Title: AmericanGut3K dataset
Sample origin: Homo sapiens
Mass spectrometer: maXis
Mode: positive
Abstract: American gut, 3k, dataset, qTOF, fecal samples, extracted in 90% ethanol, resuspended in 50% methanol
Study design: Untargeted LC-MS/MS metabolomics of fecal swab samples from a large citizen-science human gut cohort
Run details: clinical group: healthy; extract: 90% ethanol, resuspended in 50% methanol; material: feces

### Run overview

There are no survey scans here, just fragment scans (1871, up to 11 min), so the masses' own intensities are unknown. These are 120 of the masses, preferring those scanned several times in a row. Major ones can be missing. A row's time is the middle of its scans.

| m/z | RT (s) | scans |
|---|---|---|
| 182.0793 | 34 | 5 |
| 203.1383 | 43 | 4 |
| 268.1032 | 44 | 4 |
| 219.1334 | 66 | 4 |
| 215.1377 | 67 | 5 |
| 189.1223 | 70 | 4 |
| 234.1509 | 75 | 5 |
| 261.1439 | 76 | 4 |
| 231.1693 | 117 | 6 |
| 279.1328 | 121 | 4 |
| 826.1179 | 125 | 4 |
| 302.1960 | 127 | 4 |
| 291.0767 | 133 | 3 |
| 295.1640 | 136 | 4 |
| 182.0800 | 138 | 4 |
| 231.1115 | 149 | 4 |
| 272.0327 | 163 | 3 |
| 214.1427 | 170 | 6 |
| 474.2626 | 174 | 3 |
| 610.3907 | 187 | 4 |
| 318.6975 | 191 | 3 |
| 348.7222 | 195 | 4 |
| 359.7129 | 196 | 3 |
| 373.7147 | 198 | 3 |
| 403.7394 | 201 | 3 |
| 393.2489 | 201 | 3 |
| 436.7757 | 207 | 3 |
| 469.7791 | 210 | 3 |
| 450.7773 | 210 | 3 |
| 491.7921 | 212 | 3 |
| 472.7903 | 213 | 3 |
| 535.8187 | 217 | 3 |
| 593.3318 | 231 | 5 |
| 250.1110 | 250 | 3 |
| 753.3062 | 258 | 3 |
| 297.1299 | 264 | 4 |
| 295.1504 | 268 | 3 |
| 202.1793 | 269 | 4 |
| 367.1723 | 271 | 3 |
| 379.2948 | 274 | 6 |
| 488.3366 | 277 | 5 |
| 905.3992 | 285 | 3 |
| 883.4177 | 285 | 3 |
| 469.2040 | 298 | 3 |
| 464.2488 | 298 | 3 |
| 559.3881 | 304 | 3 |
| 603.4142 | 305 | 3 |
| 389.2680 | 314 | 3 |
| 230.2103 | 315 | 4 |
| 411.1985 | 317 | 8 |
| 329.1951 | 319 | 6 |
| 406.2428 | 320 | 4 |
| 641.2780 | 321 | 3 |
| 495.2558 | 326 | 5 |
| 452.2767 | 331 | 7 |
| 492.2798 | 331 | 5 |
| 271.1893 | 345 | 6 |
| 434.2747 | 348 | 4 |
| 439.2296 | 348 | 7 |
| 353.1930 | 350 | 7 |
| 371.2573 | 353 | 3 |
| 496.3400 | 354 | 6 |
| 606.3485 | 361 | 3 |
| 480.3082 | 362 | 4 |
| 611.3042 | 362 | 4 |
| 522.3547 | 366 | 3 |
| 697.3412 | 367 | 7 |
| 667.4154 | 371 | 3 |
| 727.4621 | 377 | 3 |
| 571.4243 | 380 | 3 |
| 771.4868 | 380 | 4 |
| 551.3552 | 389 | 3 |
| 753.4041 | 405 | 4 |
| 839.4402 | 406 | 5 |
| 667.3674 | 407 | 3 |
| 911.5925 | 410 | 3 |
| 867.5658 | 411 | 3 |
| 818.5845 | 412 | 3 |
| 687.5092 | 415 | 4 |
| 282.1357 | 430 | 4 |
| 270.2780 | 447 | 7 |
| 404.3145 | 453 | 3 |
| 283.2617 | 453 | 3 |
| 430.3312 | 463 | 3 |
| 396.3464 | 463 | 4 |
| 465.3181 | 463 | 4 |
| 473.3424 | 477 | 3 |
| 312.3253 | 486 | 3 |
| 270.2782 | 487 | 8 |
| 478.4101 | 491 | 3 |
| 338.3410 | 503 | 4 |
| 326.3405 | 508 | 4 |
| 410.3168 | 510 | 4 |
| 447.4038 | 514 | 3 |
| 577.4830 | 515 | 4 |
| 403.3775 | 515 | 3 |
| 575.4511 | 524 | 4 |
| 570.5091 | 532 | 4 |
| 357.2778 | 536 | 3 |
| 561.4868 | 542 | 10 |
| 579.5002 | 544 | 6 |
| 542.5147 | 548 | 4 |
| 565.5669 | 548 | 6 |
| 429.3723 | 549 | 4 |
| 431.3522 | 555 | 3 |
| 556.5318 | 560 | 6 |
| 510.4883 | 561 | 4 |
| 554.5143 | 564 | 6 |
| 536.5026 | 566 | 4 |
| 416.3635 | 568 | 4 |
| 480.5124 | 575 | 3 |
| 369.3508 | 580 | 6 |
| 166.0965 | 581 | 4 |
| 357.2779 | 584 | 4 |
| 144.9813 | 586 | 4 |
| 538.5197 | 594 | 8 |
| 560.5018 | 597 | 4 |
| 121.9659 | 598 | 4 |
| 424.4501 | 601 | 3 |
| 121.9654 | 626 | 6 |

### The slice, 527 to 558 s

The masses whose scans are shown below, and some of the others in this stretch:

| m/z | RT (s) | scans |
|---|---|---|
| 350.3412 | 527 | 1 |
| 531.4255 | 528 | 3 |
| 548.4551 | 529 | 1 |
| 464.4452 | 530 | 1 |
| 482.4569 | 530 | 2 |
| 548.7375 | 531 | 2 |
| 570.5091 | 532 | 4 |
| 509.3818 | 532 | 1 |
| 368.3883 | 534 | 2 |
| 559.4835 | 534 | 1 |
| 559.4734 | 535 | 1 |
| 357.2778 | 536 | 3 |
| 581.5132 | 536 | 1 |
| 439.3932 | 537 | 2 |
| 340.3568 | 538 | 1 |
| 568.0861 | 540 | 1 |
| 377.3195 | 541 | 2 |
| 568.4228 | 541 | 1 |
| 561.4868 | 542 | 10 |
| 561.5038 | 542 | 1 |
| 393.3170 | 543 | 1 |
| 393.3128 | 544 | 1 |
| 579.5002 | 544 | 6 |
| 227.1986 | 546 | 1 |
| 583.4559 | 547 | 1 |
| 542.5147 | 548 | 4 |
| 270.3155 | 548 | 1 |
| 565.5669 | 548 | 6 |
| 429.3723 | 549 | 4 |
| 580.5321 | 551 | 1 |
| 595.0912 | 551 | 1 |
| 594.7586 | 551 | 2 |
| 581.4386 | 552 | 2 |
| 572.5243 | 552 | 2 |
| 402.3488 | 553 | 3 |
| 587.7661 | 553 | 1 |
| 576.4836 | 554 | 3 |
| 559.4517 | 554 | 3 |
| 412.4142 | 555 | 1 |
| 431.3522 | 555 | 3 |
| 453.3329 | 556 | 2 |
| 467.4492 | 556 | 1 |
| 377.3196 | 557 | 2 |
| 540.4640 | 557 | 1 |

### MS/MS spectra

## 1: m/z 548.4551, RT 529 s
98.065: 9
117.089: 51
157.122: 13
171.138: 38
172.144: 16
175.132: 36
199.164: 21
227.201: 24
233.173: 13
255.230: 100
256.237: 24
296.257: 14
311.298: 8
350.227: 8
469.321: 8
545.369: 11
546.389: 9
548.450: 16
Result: Ion formula probably C30H62NO7+. This scan alone may not settle the call.
Peaks:
m/z 548.450 C30H62NO7+ precursor
m/z 296.257 C18H34NO2+
m/z 255.230 C16H31O2+
m/z 233.173 C12H25O4+
m/z 227.201 C14H27O2+
m/z 175.132 C9H19O3+
m/z 171.138 C10H19O2+
m/z 157.122 C9H17O2+
m/z 117.089 C6H13O2+

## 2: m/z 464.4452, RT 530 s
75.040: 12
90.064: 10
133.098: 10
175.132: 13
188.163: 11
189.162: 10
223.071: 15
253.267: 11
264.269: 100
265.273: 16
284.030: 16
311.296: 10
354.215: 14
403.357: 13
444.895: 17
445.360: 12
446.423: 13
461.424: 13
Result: Ion formula probably C30H58NO2+.

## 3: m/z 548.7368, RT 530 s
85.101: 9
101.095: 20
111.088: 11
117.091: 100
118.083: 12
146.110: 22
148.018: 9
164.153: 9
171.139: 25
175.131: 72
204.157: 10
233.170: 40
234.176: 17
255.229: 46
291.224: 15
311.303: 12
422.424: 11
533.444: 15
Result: Small ions: 171.139 C10H19O2+, 85.101 C6H13+. No formula scored well. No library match.

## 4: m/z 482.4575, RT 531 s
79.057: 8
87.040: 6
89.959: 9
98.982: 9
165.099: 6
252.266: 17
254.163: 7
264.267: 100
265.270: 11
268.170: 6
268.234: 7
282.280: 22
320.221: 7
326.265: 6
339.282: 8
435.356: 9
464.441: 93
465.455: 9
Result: Fragments are those of a ceramide. Mass fits Cer 18:1;O2/12:0, C30H59NO3, as [M+H]+.
Peaks:
m/z 464.441 C30H58NO2+ (H2O lost)
m/z 326.265 C19H36NO3+
m/z 282.280 C18H36NO+
m/z 264.267 C18H34N+
m/z 252.266 C17H34N+

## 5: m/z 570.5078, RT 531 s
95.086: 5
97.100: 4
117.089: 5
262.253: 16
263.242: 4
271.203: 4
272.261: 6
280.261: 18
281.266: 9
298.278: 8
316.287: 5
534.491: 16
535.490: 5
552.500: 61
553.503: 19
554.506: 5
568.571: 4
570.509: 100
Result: Likely formula C34H67NO5 ([M+H]+, ion C34H68NO5+).
Peaks:
m/z 570.509 C34H68NO5+ precursor
m/z 552.500 C34H66NO4+ (H2O lost)
m/z 534.491 C34H64NO3+ (2 H2O lost)
m/z 316.287 C18H38NO3+
m/z 280.261 C18H34NO+
m/z 271.203 C19H27O+
m/z 262.253 C18H32N+
m/z 117.089 C6H13O2+
m/z 97.100 C7H13+
m/z 95.086 C7H11+

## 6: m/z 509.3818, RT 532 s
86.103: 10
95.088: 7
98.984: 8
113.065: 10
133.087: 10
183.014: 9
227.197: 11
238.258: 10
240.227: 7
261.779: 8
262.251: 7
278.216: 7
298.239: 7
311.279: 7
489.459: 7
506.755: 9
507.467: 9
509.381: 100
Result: Ion formula probably C30H53O6+. This scan alone may not settle the call.

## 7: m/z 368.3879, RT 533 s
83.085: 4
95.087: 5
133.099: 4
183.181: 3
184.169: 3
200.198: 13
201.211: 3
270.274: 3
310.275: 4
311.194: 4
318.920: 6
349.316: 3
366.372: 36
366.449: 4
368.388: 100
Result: Ion formula probably C24H50NO+.

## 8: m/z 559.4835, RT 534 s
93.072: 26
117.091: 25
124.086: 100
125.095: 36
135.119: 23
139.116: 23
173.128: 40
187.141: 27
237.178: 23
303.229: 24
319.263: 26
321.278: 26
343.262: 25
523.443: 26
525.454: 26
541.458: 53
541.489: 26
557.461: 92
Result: No formula scored well. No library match.

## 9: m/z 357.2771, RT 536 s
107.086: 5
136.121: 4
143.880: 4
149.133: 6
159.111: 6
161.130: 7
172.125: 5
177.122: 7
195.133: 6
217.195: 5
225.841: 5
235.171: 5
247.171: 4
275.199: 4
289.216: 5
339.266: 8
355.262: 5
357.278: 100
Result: Ion formula probably C24H37O2+.

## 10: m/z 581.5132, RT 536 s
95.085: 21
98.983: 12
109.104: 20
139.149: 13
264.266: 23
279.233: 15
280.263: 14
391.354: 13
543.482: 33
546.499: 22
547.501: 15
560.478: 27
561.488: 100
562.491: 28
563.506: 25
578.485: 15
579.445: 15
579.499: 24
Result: Ion formula probably C36H69O5+.

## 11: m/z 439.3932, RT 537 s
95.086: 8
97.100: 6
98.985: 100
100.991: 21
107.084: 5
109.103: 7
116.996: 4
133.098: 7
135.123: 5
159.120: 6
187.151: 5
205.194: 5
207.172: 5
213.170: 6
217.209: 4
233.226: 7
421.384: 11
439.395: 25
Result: The ion is C31H51O+. This scan alone may not settle the call. Some main peaks are unassigned, so the spectrum may be mixed.

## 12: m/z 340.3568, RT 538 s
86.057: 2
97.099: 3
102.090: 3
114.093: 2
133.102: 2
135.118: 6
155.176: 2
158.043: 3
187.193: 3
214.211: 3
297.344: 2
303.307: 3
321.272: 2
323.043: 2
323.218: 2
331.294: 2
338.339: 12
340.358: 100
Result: Ion formula probably C22H46NO+. This scan alone may not settle the call.

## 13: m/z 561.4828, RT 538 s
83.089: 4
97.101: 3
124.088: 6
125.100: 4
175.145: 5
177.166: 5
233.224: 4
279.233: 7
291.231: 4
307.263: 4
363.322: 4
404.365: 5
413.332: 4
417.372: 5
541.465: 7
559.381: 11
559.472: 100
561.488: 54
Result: Ion formula probably C36H65O4+. This scan alone may not settle the call.

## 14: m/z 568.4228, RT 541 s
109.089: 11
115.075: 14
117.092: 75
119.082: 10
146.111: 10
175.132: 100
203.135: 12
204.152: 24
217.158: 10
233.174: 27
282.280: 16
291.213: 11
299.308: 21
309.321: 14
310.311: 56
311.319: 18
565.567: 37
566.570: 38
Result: Ion formula probably C32H58NO7+. This scan alone may not settle the call.
Peaks:
m/z 310.311 C20H40NO+
m/z 282.280 C18H36NO+
m/z 233.174 C12H25O4+
m/z 217.158 C15H21O+
m/z 175.132 C9H19O3+
m/z 117.092 C6H13O2+
m/z 115.075 C6H11O2+

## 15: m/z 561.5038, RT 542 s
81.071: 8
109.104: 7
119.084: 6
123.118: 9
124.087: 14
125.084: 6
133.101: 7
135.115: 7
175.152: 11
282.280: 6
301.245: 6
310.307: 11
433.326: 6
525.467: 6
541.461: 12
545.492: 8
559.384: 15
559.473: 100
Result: Small ions: 123.118 C9H15+, 81.071 C6H9+. No formula scored well. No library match.

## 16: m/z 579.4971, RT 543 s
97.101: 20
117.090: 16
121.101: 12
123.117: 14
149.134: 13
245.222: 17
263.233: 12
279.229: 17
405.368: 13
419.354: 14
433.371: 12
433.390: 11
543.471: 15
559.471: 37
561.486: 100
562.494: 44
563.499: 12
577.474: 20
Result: Ion formula probably C36H67O5+.
Peaks:
m/z 561.486 C36H65O4+ (H2O lost)
m/z 543.471 C36H63O3+ (2 H2O lost)
m/z 433.390 C25H53O5+
m/z 433.371 C28H49O3+
m/z 419.354 C27H47O3+
m/z 405.368 C27H49O2+
m/z 279.229 C18H31O2+
m/z 123.117 C9H15+
m/z 121.101 C9H13+
m/z 117.090 C6H13O2+
m/z 97.101 C7H13+

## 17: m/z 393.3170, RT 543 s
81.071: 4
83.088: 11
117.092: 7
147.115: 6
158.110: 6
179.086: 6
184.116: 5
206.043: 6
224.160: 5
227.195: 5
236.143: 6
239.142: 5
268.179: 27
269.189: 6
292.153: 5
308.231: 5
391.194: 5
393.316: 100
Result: Ion formula probably C28H41O+. This scan alone may not settle the call.

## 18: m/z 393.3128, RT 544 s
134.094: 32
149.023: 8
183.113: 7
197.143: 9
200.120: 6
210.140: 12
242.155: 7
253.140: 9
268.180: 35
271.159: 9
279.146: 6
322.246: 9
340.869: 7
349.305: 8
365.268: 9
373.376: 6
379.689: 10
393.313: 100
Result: Ion formula probably C28H41O+. This scan alone may not settle the call.

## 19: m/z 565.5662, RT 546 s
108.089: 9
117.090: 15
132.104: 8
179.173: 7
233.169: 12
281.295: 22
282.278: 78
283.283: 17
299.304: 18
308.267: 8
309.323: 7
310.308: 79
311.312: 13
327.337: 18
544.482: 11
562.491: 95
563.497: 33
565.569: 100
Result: The ion is C36H73N2O2+. Likely class: Fatty Acyls. This scan alone may not settle the call.
Peaks:
m/z 565.569 C36H73N2O2+ precursor
m/z 327.337 C20H43N2O+
m/z 310.308 C20H40NO+
m/z 309.323 C20H41N2+
m/z 299.304 C18H39N2O+
m/z 282.278 C18H36NO+
m/z 281.295 C18H37N2+
m/z 117.090 C6H13O2+

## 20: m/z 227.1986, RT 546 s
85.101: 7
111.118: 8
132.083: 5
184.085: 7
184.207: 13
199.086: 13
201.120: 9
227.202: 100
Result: Ion formula probably C14H27O2+. This scan alone may not settle the call.

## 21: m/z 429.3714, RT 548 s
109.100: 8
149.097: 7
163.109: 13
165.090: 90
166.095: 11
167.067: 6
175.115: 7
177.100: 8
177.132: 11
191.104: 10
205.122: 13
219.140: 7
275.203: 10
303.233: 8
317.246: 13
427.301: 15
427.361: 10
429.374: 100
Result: Ion formula probably C29H49O2+.
Peaks:
m/z 429.374 C29H49O2+ precursor
m/z 317.246 C21H33O2+
m/z 303.233 C20H31O2+
m/z 205.122 C13H17O2+
m/z 165.090 C10H13O2+
m/z 149.097 C10H13O+
m/z 109.100 C8H13+

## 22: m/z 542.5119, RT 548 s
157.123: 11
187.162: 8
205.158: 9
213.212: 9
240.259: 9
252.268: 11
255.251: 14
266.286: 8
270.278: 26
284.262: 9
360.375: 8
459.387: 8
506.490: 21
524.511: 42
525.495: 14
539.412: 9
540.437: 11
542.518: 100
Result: The ion is C33H68NO4+. This scan alone may not settle the call.

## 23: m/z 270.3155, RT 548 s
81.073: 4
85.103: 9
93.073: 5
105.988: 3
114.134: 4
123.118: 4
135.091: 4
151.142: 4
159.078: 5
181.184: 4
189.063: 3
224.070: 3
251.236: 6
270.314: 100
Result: The ion is C18H40N+. This scan alone may not settle the call.

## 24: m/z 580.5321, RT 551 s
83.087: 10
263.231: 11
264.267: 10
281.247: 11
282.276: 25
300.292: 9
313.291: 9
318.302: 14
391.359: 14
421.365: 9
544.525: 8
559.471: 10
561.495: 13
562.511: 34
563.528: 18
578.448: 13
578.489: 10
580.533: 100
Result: Ion formula probably C36H70NO4+. This scan alone may not settle the call.
Peaks:
m/z 580.533 C36H70NO4+ precursor
m/z 421.365 C27H49O3+
m/z 391.359 C26H47O2+
m/z 318.302 C18H40NO3+
m/z 313.291 C23H37+
m/z 300.292 C18H38NO2+
m/z 282.276 C18H36NO+
m/z 281.247 C18H33O2+
m/z 264.267 C18H34N+
m/z 83.087 C6H11+

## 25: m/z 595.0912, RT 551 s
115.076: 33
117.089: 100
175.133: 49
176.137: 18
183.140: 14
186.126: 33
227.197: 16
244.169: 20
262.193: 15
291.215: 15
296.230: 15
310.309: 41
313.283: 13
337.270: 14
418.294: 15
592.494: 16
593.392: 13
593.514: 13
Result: No formula scored well. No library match.

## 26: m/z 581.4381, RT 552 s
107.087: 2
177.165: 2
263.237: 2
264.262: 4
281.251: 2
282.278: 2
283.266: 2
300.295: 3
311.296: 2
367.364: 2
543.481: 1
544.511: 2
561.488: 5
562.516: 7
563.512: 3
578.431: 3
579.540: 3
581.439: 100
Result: Ion formula probably C32H62NaO7+. This scan alone may not settle the call.

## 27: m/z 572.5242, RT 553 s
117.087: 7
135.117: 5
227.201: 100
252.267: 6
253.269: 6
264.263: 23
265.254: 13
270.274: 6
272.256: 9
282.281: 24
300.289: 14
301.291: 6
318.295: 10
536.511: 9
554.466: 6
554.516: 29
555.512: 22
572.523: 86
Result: A weak lead: Cer 34:0;O4, C34H69NO5, [M+H]+.
Peaks:
m/z 572.523 C34H70NO5+ precursor
m/z 554.516 C34H68NO4+ (H2O lost)
m/z 300.289 C18H38NO2+
m/z 282.281 C18H36NO+
m/z 272.256 C16H34NO2+
m/z 265.254 C18H33O+
m/z 252.267 C17H34N+
m/z 227.201 C14H27O2+
m/z 135.117 C10H15+

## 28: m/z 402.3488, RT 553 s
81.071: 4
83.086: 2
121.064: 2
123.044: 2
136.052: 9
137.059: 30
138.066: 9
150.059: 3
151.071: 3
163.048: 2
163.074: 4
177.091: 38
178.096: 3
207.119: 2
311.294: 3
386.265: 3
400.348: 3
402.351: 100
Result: Small ions: 83.086 C6H11+, 81.071 C6H9+. Candidate ion formulas, none certain: C25H44N3O+, score 0.10. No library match.

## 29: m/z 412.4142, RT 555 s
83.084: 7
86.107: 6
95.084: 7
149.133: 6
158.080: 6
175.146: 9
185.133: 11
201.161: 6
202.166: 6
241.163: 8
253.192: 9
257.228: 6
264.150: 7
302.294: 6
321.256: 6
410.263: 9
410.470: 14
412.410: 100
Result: The ion is C26H54NO2+. This scan alone may not settle the call.

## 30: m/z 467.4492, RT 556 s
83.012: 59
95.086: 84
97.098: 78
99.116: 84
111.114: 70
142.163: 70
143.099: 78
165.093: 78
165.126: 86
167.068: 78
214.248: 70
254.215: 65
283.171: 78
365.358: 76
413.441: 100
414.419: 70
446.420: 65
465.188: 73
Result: Ion formula probably C30H59O3+. This scan alone may not settle the call.

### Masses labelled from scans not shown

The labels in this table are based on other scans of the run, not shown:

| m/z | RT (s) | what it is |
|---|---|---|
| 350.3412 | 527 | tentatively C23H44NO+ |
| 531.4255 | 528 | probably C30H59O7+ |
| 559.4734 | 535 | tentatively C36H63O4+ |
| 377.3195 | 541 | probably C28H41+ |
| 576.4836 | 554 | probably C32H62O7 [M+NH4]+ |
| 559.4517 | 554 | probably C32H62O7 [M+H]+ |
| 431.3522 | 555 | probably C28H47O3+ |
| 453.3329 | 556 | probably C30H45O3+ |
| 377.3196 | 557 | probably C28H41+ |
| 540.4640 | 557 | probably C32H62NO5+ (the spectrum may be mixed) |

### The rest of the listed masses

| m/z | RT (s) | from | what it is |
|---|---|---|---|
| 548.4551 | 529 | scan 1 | tentatively C30H62NO7+ |
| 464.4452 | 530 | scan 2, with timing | probably [M+H-H2O]+ of the molecule that gives 482.4569 (Cer 18:1;O2/12:0) |
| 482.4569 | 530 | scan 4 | Cer 18:1;O2/12:0, C30H59NO3 [M+H]+ |
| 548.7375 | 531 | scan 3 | not assigned |
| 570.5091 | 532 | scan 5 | probably C34H67NO5 [M+H]+ |
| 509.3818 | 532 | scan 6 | tentatively C30H53O6+ |
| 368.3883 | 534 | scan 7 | tentatively C24H50NO+ |
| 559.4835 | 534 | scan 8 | not assigned |
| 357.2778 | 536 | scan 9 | tentatively C24H37O2+ |
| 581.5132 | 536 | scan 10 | tentatively C36H69O5+ |
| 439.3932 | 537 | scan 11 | probably C31H51O+ (the spectrum may be mixed) |
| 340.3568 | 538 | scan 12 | tentatively C22H46NO+ |
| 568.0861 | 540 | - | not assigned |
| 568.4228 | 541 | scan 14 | tentatively C32H58NO7+ |
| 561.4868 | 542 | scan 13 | tentatively C36H65O4+ |
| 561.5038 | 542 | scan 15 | not assigned |
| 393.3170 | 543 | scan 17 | tentatively C28H41O+ |
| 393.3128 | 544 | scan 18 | tentatively C28H41O+ |
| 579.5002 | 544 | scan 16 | tentatively C36H67O5+ |
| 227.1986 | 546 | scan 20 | tentatively C14H27O2+ |
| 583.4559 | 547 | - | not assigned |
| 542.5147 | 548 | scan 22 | probably C33H68NO4+ |
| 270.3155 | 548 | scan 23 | probably C18H40N+ |
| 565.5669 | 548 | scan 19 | probably C36H73N2O2+ |
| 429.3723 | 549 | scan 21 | tentatively C29H49O2+ |
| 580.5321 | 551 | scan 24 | tentatively C36H70NO4+ |
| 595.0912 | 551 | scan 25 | not assigned |
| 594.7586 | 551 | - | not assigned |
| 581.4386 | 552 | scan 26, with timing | probably [M+Na]+ of the molecule that gives 576.4836 (C32H62O7) |
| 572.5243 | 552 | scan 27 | tentatively Cer 34:0;O4, C34H69NO5 [M+H]+ |
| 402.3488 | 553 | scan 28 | not assigned |
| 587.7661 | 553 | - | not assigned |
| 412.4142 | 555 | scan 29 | probably C26H54NO2+ |
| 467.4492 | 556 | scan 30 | tentatively C30H59O3+ |

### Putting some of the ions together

- At 530 s, 2 masses probably come from one molecule, Cer 18:1;O2/12:0 (C30H59NO3): 482.4569 [M+H]+ and 464.4452 [M+H-H2O]+.
- At 554 s, 2 masses probably come from one molecule, C32H62O7: 576.4836 [M+NH4]+ and 581.4386 [M+Na]+.